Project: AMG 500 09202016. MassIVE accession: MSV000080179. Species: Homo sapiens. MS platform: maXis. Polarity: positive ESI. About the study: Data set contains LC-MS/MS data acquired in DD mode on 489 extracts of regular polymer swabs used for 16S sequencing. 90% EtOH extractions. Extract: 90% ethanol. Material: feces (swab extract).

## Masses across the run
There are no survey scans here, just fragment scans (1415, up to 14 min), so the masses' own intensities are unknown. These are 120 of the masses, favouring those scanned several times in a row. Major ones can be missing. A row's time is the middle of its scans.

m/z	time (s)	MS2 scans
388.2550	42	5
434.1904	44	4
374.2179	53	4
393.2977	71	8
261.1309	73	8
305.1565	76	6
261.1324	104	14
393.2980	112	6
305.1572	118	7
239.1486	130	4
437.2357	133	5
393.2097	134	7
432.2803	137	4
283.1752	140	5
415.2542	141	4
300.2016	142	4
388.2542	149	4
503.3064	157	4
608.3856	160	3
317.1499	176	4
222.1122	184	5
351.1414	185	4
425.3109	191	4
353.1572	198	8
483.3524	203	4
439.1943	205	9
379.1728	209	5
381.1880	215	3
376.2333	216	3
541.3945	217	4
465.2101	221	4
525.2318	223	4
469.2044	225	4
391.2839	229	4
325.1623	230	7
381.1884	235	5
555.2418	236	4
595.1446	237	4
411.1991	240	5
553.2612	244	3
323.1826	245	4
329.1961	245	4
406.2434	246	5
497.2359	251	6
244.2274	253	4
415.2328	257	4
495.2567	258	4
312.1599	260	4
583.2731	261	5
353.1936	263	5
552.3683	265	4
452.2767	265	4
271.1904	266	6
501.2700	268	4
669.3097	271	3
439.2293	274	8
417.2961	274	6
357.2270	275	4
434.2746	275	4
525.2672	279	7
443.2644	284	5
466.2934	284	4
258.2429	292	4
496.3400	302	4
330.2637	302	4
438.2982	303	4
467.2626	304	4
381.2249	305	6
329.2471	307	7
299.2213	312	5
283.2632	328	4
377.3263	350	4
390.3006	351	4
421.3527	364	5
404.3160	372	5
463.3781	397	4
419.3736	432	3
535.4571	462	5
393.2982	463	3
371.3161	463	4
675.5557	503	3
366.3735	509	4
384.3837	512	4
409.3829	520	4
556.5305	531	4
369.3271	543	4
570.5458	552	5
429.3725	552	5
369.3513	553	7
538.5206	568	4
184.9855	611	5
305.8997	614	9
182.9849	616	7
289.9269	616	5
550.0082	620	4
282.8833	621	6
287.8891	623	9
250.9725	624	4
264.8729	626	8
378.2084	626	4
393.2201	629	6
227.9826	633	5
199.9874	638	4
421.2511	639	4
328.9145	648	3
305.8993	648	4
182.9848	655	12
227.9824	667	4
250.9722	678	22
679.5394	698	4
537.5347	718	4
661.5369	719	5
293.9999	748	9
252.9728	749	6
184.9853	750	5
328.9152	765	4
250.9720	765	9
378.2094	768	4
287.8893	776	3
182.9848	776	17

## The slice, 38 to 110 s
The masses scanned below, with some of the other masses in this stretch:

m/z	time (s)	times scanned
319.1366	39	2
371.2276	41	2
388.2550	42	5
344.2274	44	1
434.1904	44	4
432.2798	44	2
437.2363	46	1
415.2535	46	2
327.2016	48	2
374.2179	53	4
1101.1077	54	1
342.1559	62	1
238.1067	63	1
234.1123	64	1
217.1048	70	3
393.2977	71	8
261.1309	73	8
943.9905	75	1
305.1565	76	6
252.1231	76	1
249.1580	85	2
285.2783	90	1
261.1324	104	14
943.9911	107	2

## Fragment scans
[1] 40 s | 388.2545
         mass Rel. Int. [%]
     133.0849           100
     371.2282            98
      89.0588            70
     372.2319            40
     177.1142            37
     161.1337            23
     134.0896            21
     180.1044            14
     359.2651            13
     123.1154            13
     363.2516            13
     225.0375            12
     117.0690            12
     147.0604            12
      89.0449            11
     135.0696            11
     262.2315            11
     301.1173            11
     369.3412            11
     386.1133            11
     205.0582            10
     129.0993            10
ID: Ion formula probably C16H38NO9+.

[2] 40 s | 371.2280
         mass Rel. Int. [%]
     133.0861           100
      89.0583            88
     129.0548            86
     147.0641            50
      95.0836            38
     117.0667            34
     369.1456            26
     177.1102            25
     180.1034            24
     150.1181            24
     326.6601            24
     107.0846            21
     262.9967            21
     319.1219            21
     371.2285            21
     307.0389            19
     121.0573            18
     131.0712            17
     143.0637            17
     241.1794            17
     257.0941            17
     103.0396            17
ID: Ion formula probably C16H35O9+. Some main peaks are unassigned, so the spectrum may be mixed.

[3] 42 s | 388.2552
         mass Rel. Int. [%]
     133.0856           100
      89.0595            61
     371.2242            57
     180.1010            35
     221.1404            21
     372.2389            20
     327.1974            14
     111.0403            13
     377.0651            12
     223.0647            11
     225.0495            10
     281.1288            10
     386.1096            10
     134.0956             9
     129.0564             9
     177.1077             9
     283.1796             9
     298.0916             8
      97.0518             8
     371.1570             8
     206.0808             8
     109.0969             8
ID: Ion formula probably C16H38NO9+. Estimated probability 0.58.
Peak assignments:
  371.2242: C16H35O9+ loss of NH3
  180.1010: C10H14NO2+
  133.0856: C6H13O3+
  89.0595: C4H9O2+

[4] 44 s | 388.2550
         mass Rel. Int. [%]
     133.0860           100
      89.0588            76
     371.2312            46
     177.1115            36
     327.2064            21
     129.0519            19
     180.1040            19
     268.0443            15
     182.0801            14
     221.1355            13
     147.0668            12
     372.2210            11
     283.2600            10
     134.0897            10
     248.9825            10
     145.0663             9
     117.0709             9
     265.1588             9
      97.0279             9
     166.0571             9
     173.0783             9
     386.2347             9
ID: Likely Octaethylene glycol, OCCOCCOCCOCCOCCOCCOCCOCCO (C16H34O9, [M+NH4]+). This scan alone may not settle the call. Estimated probability 0.78.
Peak assignments:
  372.2210: C15H34NO9+ loss of CH4
  182.0801: C9H12NO3+
  177.1115: C8H17O4+ (*CCOCCOCCOCCO)
  133.0860: C6H13O3+ (*CCOCCOCCO)
  97.0279: C5H5O2+
  89.0588: C4H9O2+ (*CCOCCO)
Chance of each structure for C16H34O9 [M+NH4]+:
  78% Octaethylene glycol, OCCOCCOCCOCCOCCOCCOCCOCCO
  22% other

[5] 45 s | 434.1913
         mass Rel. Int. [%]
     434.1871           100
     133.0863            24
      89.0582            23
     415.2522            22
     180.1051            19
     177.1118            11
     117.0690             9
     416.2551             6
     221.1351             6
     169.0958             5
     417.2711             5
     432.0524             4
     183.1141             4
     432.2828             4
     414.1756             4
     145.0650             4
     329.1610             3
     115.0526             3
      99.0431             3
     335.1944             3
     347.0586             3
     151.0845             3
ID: Small ions: 117.0690 C9H9+.

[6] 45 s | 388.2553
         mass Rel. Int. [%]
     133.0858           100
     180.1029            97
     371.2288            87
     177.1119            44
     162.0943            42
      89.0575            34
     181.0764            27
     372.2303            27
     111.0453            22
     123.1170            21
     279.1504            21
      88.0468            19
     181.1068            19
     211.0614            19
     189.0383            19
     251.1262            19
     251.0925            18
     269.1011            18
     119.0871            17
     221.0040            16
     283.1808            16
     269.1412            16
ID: Ion formula probably C16H38NO9+. This scan alone may not settle the call.

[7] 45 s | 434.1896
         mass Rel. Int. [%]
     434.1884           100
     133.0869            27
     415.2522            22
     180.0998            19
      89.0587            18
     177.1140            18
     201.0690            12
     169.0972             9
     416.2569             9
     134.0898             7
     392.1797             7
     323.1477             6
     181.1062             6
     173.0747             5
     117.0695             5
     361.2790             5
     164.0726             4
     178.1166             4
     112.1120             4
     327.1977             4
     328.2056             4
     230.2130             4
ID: Small ions: 117.0695 C9H9+, 112.1120 C7H14N+, 89.0587 C4H9O2+.

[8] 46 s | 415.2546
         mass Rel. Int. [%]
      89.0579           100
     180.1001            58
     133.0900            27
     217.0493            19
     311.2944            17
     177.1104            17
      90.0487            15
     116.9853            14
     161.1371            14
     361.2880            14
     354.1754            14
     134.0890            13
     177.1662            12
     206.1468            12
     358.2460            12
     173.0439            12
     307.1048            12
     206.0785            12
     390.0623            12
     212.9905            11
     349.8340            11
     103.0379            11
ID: Ion formula probably C18H39O10+. Some main peaks are unassigned, so the spectrum may be mixed.

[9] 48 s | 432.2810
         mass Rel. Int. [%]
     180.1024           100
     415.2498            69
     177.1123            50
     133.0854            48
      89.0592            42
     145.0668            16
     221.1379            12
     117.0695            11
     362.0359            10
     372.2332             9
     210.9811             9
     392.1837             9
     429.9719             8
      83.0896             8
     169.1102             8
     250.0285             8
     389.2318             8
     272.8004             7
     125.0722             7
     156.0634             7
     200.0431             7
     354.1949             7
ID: Ion formula probably C18H42NO10+. This scan alone may not settle the call. Estimated probability 0.82.
Peak assignments:
  415.2498: C18H39O10+ loss of NH3
  221.1379: C10H21O5+
  133.0854: C6H13O3+
  117.0695: C9H9+
  89.0592: C4H9O2+

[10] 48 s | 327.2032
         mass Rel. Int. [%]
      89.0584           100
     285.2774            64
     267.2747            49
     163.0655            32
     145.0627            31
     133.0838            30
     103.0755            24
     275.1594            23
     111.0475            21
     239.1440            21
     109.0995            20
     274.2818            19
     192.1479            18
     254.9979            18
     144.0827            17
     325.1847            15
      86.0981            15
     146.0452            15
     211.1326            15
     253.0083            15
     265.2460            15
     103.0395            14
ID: Small ions: 146.0452 C6H4N5+, 103.0755 C5H11O2+.

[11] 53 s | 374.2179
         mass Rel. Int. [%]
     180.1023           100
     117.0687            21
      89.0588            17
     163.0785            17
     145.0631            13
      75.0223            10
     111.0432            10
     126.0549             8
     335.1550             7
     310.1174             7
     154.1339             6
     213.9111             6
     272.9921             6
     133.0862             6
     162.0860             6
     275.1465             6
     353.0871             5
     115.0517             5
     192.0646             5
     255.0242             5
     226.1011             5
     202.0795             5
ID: Small ions: 126.0549 C6H8NO2+, 117.0687 C9H9+, 89.0588 C4H9O2+.

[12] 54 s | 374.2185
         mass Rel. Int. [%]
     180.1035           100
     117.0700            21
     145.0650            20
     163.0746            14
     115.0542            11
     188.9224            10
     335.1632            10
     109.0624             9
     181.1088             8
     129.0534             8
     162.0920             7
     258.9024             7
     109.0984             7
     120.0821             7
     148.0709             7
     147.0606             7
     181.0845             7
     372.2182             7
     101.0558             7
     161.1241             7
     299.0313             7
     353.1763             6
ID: Small ions: 117.0700 C9H9+, 115.0542 C9H7+.

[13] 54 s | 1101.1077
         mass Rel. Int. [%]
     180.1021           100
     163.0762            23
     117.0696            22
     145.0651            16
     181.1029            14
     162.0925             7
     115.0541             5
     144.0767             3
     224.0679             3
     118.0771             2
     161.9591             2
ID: Small ions: 117.0696 C9H9+, 115.0541 C9H7+.

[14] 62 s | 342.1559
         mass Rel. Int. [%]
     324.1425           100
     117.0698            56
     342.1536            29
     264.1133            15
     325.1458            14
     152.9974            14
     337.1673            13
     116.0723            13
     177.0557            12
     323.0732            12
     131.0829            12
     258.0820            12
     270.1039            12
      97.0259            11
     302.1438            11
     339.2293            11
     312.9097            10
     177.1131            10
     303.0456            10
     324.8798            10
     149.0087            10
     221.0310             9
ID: Ion formula probably C17H20N5O3+. Estimated probability 0.57.
Peak assignments:
  342.1536: C17H20N5O3+ precursor
  324.1425: C17H18N5O2+ loss of H2O
  177.0557: C13H7N+•
  117.0698: C9H9+
  97.0259: C3H3N3O+•

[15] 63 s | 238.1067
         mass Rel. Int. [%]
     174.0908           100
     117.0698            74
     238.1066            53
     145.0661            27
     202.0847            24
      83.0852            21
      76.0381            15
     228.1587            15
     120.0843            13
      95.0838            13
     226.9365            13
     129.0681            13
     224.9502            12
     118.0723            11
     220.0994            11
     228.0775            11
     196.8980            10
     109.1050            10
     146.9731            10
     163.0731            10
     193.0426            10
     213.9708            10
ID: Ion formula C12H16NO4+; adduct and structure open. Estimated probability 0.92.
Peak assignments:
  238.1066: C12H16NO4+ precursor
  202.0847: C12H12NO2+ loss of 2 H2O
  174.0908: C11H12NO+ loss of CH2O2 + H2O
  117.0698: C9H9+ loss of C3H7NO4
  83.0852: C6H11+ loss of C6H5NO4
  76.0381: C2H6NO2+ loss of C10H10O2

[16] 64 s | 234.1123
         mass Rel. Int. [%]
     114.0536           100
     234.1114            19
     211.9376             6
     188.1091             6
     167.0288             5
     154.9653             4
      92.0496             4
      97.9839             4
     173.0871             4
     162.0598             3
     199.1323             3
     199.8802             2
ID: C13H16NO3+; most likely C13H15NO3 as [M+H]+. No structure assigned. Estimated probability 0.71.
Peak assignments:
  234.1114: C13H16NO3+ precursor
  114.0536: C5H8NO2+ loss of C8H8O
  92.0496: C6H6N+ loss of C7H10O3

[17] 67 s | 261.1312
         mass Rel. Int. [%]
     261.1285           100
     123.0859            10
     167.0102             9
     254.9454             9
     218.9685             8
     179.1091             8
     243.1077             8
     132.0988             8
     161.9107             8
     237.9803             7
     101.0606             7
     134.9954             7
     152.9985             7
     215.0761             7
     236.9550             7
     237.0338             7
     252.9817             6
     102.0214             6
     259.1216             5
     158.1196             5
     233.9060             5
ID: Ion formula C10H22NaO6+; adduct and structure open. Another ion of the same compound would help confirm this.

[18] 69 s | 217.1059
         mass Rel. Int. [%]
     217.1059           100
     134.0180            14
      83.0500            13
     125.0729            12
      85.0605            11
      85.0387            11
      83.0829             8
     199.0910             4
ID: Ion formula probably C9H14N4NaO+. This scan alone may not settle the call.

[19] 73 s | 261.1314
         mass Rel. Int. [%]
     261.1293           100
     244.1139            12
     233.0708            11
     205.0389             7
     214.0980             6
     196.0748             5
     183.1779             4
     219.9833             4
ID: Ion formula probably C10H22NaO6+. Another ion of the same compound would help confirm this.

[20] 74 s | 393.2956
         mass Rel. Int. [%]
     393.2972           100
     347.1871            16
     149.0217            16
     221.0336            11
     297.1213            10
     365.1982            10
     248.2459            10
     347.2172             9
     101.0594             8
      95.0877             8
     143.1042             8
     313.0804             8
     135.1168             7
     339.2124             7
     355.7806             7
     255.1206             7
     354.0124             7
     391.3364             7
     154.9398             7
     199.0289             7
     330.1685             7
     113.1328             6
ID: Small ions: 135.1168 C10H15+, 101.0594 C5H9O2+.

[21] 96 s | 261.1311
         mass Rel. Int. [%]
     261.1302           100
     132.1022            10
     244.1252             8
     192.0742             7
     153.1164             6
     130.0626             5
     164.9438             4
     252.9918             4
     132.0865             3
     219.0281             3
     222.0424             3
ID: Ion formula C10H22NaO6+; adduct and structure open. Another ion of the same compound would help confirm this.

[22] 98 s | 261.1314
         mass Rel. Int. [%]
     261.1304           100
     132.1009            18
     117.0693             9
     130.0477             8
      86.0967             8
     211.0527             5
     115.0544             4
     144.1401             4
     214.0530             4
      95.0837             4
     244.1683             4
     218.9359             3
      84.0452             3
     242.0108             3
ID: Small ions: 117.0693 C9H9+, 86.0967 C5H12N+.

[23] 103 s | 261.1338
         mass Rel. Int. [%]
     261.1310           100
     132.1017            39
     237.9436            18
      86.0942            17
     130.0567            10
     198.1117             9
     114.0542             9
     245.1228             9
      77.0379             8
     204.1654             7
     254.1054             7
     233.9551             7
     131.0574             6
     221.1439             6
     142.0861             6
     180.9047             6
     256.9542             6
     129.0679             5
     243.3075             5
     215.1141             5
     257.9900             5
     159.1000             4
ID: Small ions: 142.0861 C7H12NO2+, 132.1017 C6H14NO2+, 114.0542 C5H8NO2+, 77.0379 C6H5+.

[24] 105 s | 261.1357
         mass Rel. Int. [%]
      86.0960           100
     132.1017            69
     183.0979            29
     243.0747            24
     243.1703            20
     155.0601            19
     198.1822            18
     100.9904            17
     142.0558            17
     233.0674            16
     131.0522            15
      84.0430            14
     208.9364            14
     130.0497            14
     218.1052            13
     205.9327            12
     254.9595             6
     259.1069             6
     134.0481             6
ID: Small ions: 155.0601 C10H7N2+, 132.1017 C6H14NO2+, 86.0960 C5H12N+.

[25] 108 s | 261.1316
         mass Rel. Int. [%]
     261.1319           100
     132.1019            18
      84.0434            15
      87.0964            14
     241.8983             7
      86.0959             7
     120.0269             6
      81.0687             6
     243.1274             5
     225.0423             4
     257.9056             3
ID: Neutral losses: C6H12O6 to 81.0687. Small ions: 132.1019 C6H14NO2+, 86.0959 C5H12N+, 84.0434 C4H6NO+, 81.0687 C6H9+.

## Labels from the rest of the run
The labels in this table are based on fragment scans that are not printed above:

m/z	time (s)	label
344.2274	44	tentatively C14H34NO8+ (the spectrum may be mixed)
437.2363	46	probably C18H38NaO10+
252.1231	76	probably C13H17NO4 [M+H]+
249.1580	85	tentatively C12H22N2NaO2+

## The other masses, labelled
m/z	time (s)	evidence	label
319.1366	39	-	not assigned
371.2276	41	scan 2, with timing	probably [M+H]+ of the molecule that gives 388.2550 (likely Octaethylene glycol), usually a lab contaminant
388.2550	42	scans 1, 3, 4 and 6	likely Octaethylene glycol, C16H34O9 [M+NH4]+, usually a lab contaminant
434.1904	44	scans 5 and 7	not assigned
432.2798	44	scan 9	tentatively C18H42NO10+
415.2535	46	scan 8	tentatively C18H39O10+ (the spectrum may be mixed)
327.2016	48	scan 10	not assigned
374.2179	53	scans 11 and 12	not assigned
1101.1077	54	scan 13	not assigned
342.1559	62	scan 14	tentatively C17H20N5O3+
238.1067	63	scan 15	C12H16NO4+
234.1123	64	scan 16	probably C13H15NO3 [M+H]+
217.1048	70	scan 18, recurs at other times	tentatively C9H14N4NaO+ (perhaps background, or a peak's tail)
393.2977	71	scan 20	not assigned
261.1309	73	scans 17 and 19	probably C10H22NaO6+
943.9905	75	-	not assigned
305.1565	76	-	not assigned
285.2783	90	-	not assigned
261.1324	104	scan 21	probably C10H22NaO6+, in a PEG-type series, so probably a contaminant
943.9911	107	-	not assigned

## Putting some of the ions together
- At 42 s, 2 masses probably come from one molecule, likely Octaethylene glycol (C16H34O9), usually a lab contaminant: 388.2550 [M+NH4]+ and 371.2276 [M+H]+.